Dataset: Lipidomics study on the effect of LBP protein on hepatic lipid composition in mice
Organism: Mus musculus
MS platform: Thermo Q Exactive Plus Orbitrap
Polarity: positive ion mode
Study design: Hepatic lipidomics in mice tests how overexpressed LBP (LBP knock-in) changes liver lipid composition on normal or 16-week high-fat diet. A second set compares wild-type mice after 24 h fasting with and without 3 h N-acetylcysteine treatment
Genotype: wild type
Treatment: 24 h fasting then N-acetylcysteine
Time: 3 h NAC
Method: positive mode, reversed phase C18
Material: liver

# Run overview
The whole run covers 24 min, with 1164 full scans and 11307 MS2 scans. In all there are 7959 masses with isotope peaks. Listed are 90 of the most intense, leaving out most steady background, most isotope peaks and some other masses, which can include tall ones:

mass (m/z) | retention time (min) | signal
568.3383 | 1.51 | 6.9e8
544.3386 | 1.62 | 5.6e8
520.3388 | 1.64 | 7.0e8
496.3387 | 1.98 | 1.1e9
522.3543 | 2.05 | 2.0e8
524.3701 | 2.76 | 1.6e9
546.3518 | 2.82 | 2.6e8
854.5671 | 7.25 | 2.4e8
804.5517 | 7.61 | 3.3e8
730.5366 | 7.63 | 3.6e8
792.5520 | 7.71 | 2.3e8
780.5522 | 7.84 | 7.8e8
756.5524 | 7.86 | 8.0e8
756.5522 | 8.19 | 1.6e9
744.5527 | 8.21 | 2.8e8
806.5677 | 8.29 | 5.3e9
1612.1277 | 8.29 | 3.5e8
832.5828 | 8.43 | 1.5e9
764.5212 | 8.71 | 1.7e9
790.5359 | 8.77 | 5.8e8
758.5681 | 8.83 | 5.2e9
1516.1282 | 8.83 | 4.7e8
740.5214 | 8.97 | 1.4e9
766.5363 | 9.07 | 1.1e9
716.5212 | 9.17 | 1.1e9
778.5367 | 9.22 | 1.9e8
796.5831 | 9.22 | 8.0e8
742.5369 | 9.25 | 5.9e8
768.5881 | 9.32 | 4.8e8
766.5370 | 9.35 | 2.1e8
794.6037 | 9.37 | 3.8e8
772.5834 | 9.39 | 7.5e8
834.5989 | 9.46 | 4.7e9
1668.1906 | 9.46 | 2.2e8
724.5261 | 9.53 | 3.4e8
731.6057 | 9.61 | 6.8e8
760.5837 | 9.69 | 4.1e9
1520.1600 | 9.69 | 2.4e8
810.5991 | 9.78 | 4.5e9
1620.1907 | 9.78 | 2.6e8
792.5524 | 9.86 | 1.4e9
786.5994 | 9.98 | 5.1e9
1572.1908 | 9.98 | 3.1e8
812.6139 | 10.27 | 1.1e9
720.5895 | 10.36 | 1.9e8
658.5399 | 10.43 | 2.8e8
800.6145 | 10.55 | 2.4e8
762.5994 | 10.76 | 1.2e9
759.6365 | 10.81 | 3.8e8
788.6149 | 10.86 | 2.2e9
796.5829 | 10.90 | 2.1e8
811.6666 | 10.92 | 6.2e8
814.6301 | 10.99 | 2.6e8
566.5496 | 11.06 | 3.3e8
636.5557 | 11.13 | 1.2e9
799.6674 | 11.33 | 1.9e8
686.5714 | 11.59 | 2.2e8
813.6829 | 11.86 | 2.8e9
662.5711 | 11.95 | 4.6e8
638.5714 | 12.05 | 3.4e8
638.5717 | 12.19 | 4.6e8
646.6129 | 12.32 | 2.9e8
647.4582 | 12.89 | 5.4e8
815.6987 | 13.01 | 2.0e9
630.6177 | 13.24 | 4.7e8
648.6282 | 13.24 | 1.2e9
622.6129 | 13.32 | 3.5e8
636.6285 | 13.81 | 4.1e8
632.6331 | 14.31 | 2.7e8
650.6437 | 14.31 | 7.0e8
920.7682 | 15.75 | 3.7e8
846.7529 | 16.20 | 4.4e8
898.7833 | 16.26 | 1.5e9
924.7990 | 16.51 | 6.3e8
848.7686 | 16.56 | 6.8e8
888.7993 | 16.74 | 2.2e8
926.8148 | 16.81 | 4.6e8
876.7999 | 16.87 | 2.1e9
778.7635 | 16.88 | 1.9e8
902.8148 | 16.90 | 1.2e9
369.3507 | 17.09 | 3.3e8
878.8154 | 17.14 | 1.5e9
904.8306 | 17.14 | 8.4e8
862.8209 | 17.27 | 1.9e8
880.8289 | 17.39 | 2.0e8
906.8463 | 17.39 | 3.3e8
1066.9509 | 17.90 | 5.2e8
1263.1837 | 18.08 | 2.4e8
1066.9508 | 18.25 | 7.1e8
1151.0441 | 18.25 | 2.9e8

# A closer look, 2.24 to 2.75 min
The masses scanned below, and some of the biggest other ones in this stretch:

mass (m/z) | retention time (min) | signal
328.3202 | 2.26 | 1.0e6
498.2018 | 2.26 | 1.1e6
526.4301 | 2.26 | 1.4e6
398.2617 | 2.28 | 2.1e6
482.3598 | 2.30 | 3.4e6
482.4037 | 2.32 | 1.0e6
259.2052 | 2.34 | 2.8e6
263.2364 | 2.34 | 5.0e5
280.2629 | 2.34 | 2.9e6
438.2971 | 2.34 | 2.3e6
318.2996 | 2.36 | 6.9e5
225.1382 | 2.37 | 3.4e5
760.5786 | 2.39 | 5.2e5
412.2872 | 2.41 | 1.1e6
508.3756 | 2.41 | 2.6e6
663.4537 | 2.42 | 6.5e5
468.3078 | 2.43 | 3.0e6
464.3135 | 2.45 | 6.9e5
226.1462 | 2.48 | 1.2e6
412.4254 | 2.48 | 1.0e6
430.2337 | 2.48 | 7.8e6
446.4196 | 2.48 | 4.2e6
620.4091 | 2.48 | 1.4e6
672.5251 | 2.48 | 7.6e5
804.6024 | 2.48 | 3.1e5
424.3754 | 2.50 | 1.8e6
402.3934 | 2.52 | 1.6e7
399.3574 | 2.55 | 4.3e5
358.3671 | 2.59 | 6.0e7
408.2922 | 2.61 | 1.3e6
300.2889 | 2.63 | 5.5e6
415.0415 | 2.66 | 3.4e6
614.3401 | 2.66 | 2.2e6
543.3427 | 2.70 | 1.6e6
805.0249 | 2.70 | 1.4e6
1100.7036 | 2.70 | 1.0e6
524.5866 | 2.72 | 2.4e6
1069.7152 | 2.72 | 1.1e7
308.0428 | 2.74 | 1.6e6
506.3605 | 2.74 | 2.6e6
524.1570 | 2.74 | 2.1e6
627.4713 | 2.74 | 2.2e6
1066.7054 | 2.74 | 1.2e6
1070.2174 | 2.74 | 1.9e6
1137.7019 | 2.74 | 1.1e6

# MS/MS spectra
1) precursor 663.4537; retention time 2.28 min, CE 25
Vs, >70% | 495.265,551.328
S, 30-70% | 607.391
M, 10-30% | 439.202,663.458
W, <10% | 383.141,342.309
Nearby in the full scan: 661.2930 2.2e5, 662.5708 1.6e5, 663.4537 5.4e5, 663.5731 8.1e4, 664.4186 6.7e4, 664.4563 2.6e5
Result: [M+H]+ of Tris(2,4-di-tert-butylphenyl)phosphate (C42H63O4P); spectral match. CC(C)(C)c1cc(C(C)(C)C)ccc1OP(=O)(Oc1ccc(C(C)(C)C)cc1C(C)(C)C)Oc1ccc(C(C)(C)C)cc1C(C)(C)C.
Assigned peaks:
663.458: C42H64O4P+ precursor
607.391: C38H56O4P+ (loss of C4H8)
551.328: C34H48O4P+ (loss of C8H16)
495.265: C30H40O4P+ (loss of C12H24)
439.202: C26H32O4P+
383.141: C22H24O4P+

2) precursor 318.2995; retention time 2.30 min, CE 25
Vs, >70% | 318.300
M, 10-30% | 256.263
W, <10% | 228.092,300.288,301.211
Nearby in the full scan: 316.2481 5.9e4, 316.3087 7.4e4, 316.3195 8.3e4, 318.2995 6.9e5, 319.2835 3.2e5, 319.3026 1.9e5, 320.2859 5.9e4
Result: The ion is C18H40NO3+. A better scan would help confirm this. Confidence 0.98.
Assigned peaks:
318.300: C18H40NO3+ precursor
256.263: C16H34NO+ (loss of C2H6O2)

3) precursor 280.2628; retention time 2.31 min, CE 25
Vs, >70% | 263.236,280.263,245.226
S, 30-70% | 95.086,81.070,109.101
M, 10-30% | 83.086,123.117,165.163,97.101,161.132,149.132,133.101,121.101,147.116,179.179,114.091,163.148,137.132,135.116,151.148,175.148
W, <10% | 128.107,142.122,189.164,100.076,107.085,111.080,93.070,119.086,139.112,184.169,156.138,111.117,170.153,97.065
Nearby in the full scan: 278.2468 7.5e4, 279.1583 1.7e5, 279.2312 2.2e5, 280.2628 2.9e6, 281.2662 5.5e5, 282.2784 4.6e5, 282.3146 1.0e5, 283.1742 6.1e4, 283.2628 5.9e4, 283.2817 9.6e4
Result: Likely the lipid FA 18:2 amide (C18H33NO, [M+H]+). Confidence 0.76.
Assigned peaks:
280.263: C18H34NO+ precursor
263.236: C18H31O+ (loss of NH3)
245.226: C18H29+ (loss of H2O + NH3)
184.169: C11H22NO+ (loss of C7H12)
179.179: C13H23+ (loss of C5H11NO)
170.153: C10H20NO+ (loss of C8H14)
165.163: C12H21+ (loss of C6H13NO)
163.148: C12H19+ (loss of C6H15NO)
156.138: C9H18NO+ (loss of C9H16)
151.148: C11H19+ (loss of C7H15NO)
149.132: C11H17+ (loss of C7H17NO)
147.116: C11H15+
142.122: C8H16NO+ (loss of C10H18)
139.112: C9H15O+ (loss of C9H19N)
137.132: C10H17+ (loss of C8H17NO)
135.116: C10H15+ (loss of C8H19NO)
133.101: C10H13+
128.107: C7H14NO+ (loss of C11H20)
123.117: C9H15+ (loss of C9H19NO)
121.101: C9H13+ (loss of C9H21NO)
119.086: C9H11+
114.091: C6H12NO+ (loss of C12H22)
111.117: C8H15+ (loss of C10H19NO)
111.080: C7H11O+ (loss of C11H23N)
109.101: C8H13+ (loss of C10H21NO)
107.085: C8H11+ (loss of C10H23NO)
100.076: C5H10NO+ (loss of C13H24)
97.101: C7H13+ (loss of C11H21NO)
97.065: C6H9O+ (loss of C12H25N)
95.086: C7H11+ (loss of C11H23NO)
93.070: C7H9+ (loss of C11H25NO)
83.086: C6H11+ (loss of C12H23NO)
81.070: C6H9+ (loss of C12H25NO)

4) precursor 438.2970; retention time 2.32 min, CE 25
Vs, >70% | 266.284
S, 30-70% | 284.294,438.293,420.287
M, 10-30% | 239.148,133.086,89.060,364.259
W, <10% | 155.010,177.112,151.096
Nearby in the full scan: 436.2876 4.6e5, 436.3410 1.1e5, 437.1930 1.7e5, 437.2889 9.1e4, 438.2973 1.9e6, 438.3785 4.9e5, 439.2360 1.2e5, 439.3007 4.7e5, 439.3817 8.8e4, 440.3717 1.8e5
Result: C21H44NO6P, [M+H]+: LPE O-16:1 or an isomer (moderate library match).
Assigned peaks:
420.287: C21H43NO5P+ (loss of H2O)
284.294: C18H38NO+ (loss of C3H7O5P)
266.284: C18H36N+ (loss of C3H9O6P)
155.010: C3H8O5P+

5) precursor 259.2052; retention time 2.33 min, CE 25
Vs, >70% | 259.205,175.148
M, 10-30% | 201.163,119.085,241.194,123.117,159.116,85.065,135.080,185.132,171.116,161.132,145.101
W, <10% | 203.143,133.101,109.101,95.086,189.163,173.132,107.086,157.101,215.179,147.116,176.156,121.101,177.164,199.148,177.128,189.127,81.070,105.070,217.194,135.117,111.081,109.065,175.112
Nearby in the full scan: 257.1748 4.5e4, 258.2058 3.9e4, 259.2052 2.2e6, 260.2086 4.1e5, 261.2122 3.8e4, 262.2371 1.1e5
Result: The ion is C18H27O+. Confidence 1.00. Likely class: Prenol lipids.
Assigned peaks:
259.205: C18H27O+ precursor
241.194: C18H25+ (loss of H2O)
215.179: C16H23+ (loss of C2H4O)
203.143: C14H19O+ (loss of C4H8)
201.163: C15H21+ (loss of C3H6O)
199.148: C15H19+ (loss of C3H8O)
189.163: C14H21+ (loss of C4H6O)
185.132: C14H17+ (loss of C4H10O)
177.164: C13H21+ (loss of C5H6O)
177.128: C12H17O+ (loss of C6H10)
175.148: C13H19+ (loss of C5H8O)
175.112: C12H15O+ (loss of C6H12)
171.116: C13H15+ (loss of C5H12O)
161.132: C12H17+ (loss of C6H10O)
159.116: C12H15+ (loss of C6H12O)
157.101: C12H13+ (loss of C6H14O)
147.116: C11H15+ (loss of C7H12O)
145.101: C11H13+ (loss of C7H14O)
135.117: C10H15+ (loss of C8H12O)
135.080: C9H11O+ (loss of C9H16)
133.101: C10H13+ (loss of C8H14O)
123.117: C9H15+ (loss of C9H12O)
121.101: C9H13+ (loss of C9H14O)
119.085: C9H11+ (loss of C9H16O)
111.081: C7H11O+ (loss of C11H16)
109.101: C8H13+ (loss of C10H14O)
109.065: C7H9O+ (loss of C11H18)
107.086: C8H11+ (loss of C10H16O)
105.070: C8H9+ (loss of C10H18O)
95.086: C7H11+ (loss of C11H16O)
85.065: C5H9O+ (loss of C13H18)
81.070: C6H9+ (loss of C12H18O)

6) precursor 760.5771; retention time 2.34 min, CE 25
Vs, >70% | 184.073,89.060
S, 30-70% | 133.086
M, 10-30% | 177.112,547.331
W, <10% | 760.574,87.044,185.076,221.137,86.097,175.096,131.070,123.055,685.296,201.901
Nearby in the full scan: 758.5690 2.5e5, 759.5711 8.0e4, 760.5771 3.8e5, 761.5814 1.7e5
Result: Likely the lipid PC 34:2 (C42H80NO8P, [M+H]+). What was isolated is the M+2 isotope of that ion. Confidence 0.71.

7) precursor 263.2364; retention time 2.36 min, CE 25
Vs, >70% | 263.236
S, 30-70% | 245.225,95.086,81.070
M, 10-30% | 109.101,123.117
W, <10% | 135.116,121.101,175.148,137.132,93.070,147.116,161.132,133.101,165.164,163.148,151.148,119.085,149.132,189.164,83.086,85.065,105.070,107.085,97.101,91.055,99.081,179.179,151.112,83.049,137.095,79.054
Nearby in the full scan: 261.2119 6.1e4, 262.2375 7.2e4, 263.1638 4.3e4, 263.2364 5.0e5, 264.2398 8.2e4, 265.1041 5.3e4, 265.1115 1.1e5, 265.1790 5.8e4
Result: Appears at about the same time as scan 3, and the two masses fit one molecule, C18H33NO, as [M+H]+ there and [M+H-NH3]+ here. So this ion is probably C18H31O+.
Assigned peaks:
263.236: C18H31O+ precursor
189.164: C14H21+ (loss of C4H10O)
179.179: C13H23+ (loss of C5H8O)
175.148: C13H19+ (loss of C5H12O)
165.164: C12H21+ (loss of C6H10O)
163.148: C12H19+ (loss of C6H12O)
161.132: C12H17+ (loss of C6H14O)
151.148: C11H19+ (loss of C7H12O)
151.112: C10H15O+ (loss of C8H16)
137.132: C10H17+ (loss of C8H14O)
135.116: C10H15+ (loss of C8H16O)
133.101: C10H13+ (loss of C8H18O)
123.117: C9H15+ (loss of C9H16O)
121.101: C9H13+ (loss of C9H18O)
119.085: C9H11+ (loss of C9H20O)
109.101: C8H13+ (loss of C10H18O)
107.085: C8H11+ (loss of C10H20O)
105.070: C8H9+ (loss of C10H22O)
99.081: C6H11O+ (loss of C12H20)
97.101: C7H13+ (loss of C11H18O)
95.086: C7H11+ (loss of C11H20O)
93.070: C7H9+ (loss of C11H22O)
91.055: C7H7+ (loss of C11H24O)
85.065: C5H9O+ (loss of C13H22)
83.086: C6H11+ (loss of C12H20O)
83.049: C5H7O+ (loss of C13H24)
81.070: C6H9+ (loss of C12H22O)
79.054: C6H7+ (loss of C12H24O)

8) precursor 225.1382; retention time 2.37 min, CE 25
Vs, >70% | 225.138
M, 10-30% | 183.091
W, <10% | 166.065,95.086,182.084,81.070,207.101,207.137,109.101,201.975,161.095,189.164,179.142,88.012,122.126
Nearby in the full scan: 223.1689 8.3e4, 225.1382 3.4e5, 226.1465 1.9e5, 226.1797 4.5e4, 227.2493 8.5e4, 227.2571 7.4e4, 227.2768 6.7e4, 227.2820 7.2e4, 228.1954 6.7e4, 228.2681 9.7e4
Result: C15H17N2+; most likely C15H16N2 as [M+H]+. No structure assigned. Confidence 0.94.
Assigned peaks:
225.138: C15H17N2+ precursor
183.091: C12H11N2+ (loss of C3H6)
182.084: C12H10N2+•
166.065: C12H8N+ (loss of C3H9N)
109.101: C8H13+ (loss of C7H4N2)
95.086: C7H11+ (loss of C8H6N2)
81.070: C6H9+ (loss of C9H8N2)

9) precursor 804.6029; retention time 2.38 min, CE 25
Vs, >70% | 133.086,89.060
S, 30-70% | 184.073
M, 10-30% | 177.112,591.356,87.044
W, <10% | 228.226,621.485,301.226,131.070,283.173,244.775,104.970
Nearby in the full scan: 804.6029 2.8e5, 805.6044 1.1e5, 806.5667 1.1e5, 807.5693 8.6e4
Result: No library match. No confident formula. Small ions: 131.070 C6H11O3+, 89.060 C4H9O2+, 87.044 C4H7O2+.

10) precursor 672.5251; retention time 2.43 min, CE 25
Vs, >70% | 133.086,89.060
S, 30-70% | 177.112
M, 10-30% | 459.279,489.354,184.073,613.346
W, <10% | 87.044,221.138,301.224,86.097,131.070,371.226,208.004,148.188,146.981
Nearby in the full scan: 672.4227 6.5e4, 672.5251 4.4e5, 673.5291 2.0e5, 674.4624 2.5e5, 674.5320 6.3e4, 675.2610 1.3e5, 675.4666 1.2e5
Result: C34H74NO11+; most likely C34H70O11 as [M+NH4]+. No structure assigned. Confidence 0.90. Likely class: Organooxygen compounds.
Structure candidates for C34H70O11 [M+NH4]+, most likely first:
CCCCCCCCCCCCCCOCCOCCOCCOCCOCCOCCOCCOCCOCCOCCO 28%
CCCCCCCCCCCCC(C)OCCOCCOCCOCCOCCOCCOCCOCCOCCOCCO (in silico) 5%
none of these 67%
Assigned peaks:
459.279: C20H43O11+
221.138: C10H21O5+
177.112: C8H17O4+
133.086: C6H13O3+
89.060: C4H9O2+
87.044: C4H7O2+

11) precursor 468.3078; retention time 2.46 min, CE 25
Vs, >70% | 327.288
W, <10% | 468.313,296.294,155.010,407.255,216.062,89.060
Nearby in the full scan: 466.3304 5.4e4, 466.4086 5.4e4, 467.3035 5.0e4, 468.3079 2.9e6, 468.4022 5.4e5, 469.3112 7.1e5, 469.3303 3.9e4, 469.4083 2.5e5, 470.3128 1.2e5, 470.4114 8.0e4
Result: Level 3: LPE 17:0 | C22H46NO7P | [M+H]+.
Assigned peaks:
468.313: C22H47NO7P+ precursor
407.255: C20H40O6P+ (loss of C2H7NO)
296.294: C19H38NO+ (loss of C3H9O6P)
155.010: C3H8O5P+

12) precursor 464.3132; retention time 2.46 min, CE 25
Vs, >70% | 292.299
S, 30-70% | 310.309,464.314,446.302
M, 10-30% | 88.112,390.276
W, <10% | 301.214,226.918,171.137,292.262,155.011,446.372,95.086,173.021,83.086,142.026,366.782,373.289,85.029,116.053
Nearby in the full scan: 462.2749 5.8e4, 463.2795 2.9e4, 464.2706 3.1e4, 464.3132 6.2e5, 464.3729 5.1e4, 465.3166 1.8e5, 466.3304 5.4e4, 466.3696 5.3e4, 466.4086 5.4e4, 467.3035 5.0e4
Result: Lipid LPE O-18:2 (C23H46NO6P, [M+H]+); chains and positions are not fixed. Confidence 0.92.
Assigned peaks:
464.314: C23H47NO6P+ precursor
446.302: C23H45NO5P+ (loss of H2O)
390.276: C20H41NO4P+ (loss of C3H6O2)
292.299: C20H38N+ (loss of C3H9O6P)
155.011: C3H8O5P+
88.112: C5H14N+

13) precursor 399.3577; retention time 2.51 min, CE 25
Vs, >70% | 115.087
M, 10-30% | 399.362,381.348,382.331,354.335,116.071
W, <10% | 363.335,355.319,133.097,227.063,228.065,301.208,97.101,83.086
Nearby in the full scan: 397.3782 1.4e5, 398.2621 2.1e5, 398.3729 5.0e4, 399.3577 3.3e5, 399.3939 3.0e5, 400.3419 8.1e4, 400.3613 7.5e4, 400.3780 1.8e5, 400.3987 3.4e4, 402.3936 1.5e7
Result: C23H47N2O3+; most likely C23H46N2O3 as [M+H]+. No structure assigned. Confidence 0.85. Likely class: Carboxylic acids and derivatives.
Structure candidates for C23H46N2O3 [M+H]+, most likely first:
5-amino-2-(octadecanoylamino)pentanoic acid, CCCCCCCCCCCCCCCCCC(=O)NC(CCCN)C(=O)O 29%
none of these 71%
Assigned peaks:
399.362: C23H47N2O3+ precursor
382.331: C23H44NO3+ (loss of NH3)
381.348: C23H45N2O2+ (loss of H2O)
133.097: C5H13N2O2+
116.071: C5H10NO2+
115.087: C5H11N2O+

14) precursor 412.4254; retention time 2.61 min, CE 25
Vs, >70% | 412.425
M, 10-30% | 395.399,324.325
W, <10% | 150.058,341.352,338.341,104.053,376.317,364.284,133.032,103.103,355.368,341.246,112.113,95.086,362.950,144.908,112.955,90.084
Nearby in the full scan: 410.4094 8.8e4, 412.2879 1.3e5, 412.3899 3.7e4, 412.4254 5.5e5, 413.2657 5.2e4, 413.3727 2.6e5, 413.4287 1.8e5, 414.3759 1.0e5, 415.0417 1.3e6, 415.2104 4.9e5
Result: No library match. Tentative formulas, best first: C25H54N3O+, score 0.95. The first would be C25H53N3O as [M+H]+. If C25H54N3O+: assigned ions: 395.399 C25H51N2O+, 341.352 C21H45N2O+, 338.341 C22H44NO+, 324.325 C21H42NO+.

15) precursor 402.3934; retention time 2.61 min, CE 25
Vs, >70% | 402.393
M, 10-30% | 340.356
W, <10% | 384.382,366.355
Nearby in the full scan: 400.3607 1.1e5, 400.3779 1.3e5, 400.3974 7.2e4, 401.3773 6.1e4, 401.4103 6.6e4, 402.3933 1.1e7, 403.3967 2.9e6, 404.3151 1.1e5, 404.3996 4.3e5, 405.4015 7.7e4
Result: The ion is C24H52NO3+. Confidence 0.98.
Assigned peaks:
402.393: C24H52NO3+ precursor
340.356: C22H46NO+ (loss of C2H6O2)

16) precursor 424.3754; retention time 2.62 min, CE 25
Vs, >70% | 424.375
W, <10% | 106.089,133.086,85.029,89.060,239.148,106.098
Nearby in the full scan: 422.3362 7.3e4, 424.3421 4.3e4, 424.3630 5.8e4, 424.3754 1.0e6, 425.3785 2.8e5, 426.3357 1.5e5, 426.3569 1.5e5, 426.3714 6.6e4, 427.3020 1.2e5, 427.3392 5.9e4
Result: The ion is C24H51NNaO3+. Another ion of the same compound would help confirm this. Confidence 0.96.
Assigned peaks:
424.375: C24H51NNaO3+ precursor
85.029: C4H5O2+

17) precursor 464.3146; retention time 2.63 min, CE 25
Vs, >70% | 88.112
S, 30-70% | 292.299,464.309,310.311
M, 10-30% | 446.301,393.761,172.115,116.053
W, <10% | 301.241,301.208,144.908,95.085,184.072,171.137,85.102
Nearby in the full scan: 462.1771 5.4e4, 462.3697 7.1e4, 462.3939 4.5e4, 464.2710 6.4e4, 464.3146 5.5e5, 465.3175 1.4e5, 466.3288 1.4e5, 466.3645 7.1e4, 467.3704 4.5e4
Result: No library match. No confident formula. Small ions: 95.085 C7H11+, 88.112 C5H14N+, 85.102 C6H13+.

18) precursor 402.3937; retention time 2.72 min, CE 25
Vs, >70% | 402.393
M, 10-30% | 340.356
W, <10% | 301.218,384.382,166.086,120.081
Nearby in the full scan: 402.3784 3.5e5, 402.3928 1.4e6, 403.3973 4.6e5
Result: The ion is C24H52NO3+. A better scan would help confirm this.

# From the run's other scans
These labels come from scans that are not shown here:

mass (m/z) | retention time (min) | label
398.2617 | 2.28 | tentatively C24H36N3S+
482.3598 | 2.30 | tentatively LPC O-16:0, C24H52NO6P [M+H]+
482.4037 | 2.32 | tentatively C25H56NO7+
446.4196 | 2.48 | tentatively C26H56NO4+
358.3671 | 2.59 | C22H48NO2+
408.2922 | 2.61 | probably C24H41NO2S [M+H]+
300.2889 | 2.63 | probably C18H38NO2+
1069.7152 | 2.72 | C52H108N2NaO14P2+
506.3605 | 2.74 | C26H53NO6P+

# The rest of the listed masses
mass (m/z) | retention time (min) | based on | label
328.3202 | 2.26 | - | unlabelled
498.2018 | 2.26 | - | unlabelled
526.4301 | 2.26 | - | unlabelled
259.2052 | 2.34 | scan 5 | C18H27O+
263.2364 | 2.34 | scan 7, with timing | probably [M+H-NH3]+ of the molecule that gives 280.2629 (likely FA 18:2 amide)
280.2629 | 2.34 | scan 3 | likely FA 18:2 amide, C18H33NO [M+H]+
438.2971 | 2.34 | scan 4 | tentatively LPE O-16:1 or an isomer, C21H44NO6P [M+H]+
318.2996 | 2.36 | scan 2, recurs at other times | probably C18H40NO3+ (perhaps background, or a peak's tail)
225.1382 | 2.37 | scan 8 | probably C15H16N2 [M+H]+
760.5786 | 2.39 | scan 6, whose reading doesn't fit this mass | unlabelled
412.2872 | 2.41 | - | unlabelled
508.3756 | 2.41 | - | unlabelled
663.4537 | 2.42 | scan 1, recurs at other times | putatively Tris(2,4-di-tert-butylphenyl)phosphate, C42H63O4P [M+H]+, usually a lab contaminant (perhaps background, or a peak's tail)
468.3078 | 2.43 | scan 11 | LPE 17:0, C22H46NO7P [M+H]+
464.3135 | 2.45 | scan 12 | LPE O-18:2, C23H46NO6P [M+H]+
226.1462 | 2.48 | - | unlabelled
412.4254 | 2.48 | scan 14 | unlabelled
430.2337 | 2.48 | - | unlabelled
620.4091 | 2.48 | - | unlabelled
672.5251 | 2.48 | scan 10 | probably C34H70O11 [M+NH4]+
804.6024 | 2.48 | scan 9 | unlabelled
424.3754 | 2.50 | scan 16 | probably C24H51NNaO3+
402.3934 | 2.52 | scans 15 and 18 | C24H52NO3+
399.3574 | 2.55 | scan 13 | probably C23H46N2O3 [M+H]+
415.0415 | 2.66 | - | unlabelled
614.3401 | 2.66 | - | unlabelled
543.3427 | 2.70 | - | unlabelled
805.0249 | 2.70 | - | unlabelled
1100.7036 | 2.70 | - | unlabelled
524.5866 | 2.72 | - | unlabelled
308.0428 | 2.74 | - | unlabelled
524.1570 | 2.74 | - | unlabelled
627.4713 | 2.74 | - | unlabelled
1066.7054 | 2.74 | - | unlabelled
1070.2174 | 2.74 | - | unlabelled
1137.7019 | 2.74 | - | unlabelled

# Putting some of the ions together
- At 2.34 min, 2 masses probably come from one molecule, likely FA 18:2 amide (C18H33NO): 280.2629 [M+H]+ and 263.2364 [M+H-NH3]+.